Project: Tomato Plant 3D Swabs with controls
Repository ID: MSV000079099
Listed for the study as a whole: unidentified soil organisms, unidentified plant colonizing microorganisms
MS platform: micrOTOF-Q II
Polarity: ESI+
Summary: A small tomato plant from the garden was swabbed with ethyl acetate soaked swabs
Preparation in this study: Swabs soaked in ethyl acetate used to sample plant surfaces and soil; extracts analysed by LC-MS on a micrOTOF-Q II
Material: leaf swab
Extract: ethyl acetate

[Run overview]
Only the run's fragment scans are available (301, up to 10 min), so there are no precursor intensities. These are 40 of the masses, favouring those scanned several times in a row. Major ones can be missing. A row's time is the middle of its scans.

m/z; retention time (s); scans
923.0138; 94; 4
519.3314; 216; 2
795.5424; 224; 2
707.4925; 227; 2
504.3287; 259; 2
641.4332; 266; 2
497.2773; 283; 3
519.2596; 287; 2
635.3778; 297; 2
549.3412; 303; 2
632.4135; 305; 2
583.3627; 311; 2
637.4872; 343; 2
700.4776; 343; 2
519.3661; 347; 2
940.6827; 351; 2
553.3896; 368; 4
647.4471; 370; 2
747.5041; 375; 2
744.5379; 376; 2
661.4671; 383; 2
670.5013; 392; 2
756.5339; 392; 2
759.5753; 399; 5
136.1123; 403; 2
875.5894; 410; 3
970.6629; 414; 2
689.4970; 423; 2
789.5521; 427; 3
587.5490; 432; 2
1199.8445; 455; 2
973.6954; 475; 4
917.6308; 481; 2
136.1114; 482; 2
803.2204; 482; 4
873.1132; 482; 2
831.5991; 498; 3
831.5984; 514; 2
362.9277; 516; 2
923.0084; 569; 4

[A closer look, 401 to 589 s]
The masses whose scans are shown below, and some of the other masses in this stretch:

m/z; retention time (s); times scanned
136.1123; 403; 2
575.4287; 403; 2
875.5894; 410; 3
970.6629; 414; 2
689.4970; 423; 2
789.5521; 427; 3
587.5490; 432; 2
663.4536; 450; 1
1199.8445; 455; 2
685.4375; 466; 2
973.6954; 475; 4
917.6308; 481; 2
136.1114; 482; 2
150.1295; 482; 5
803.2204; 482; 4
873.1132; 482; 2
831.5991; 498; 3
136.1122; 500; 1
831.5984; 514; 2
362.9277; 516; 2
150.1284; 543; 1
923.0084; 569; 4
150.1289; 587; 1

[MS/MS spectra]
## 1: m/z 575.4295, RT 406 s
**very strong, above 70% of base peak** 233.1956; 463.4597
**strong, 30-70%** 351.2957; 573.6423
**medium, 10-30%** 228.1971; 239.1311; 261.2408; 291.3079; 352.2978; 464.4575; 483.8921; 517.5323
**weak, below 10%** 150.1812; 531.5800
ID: Ion formula probably C33H60NaO6+. This scan alone may not settle the call.

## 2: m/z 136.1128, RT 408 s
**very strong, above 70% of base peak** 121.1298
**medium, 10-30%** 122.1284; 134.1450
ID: Composition C9H14N+; not identified further. This scan alone may not settle the call.

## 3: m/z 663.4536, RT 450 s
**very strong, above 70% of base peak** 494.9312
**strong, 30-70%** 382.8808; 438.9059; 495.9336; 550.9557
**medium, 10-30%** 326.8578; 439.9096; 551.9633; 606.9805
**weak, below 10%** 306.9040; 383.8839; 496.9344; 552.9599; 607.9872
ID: Composition C42H64O4P+; not identified further. This scan alone may not settle the call. Some main peaks are unassigned, so the spectrum may be mixed.

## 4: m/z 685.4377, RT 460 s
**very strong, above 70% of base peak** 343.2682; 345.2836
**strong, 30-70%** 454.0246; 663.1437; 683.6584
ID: Composition C42H63NaO4P+; not identified further. Another ion of the same compound would help confirm this.

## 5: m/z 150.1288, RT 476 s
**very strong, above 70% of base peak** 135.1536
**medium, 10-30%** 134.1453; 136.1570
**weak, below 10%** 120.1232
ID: Ion formula probably C10H16N+. This scan alone may not settle the call.

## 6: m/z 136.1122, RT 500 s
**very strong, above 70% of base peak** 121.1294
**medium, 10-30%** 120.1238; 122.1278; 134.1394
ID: Composition C9H14N+; not identified further. This scan alone may not settle the call.

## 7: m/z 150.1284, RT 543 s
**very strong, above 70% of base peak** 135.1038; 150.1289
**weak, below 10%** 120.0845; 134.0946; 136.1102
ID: Ion formula probably C10H16N+.

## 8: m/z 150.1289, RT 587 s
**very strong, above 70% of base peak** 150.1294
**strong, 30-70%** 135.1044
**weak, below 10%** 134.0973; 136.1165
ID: Ion formula probably C10H16N+. This scan alone may not settle the call.
Peak assignments:
  134.0973 C9H12N+ loss of CH4
  150.1294 precursor

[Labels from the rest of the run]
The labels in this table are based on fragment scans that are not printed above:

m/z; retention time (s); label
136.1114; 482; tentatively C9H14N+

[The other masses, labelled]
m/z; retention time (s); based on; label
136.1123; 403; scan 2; probably C9H14N+
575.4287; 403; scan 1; tentatively C33H60NaO6+
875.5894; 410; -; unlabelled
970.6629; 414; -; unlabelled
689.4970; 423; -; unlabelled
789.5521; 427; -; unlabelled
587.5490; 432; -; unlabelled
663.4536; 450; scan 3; probably C42H64O4P+ (the spectrum may be mixed)
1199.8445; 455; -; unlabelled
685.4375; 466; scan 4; probably C42H63NaO4P+
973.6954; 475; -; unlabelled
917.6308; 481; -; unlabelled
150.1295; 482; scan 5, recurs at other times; tentatively C10H16N+ (perhaps background, or a peak's tail)
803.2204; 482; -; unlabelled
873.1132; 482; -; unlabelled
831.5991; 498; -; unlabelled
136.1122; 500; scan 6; probably C9H14N+
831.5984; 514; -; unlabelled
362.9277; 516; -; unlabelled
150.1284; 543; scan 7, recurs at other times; tentatively C10H16N+ (perhaps background, or a peak's tail)
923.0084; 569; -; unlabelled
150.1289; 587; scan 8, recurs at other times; tentatively C10H16N+ (perhaps background, or a peak's tail)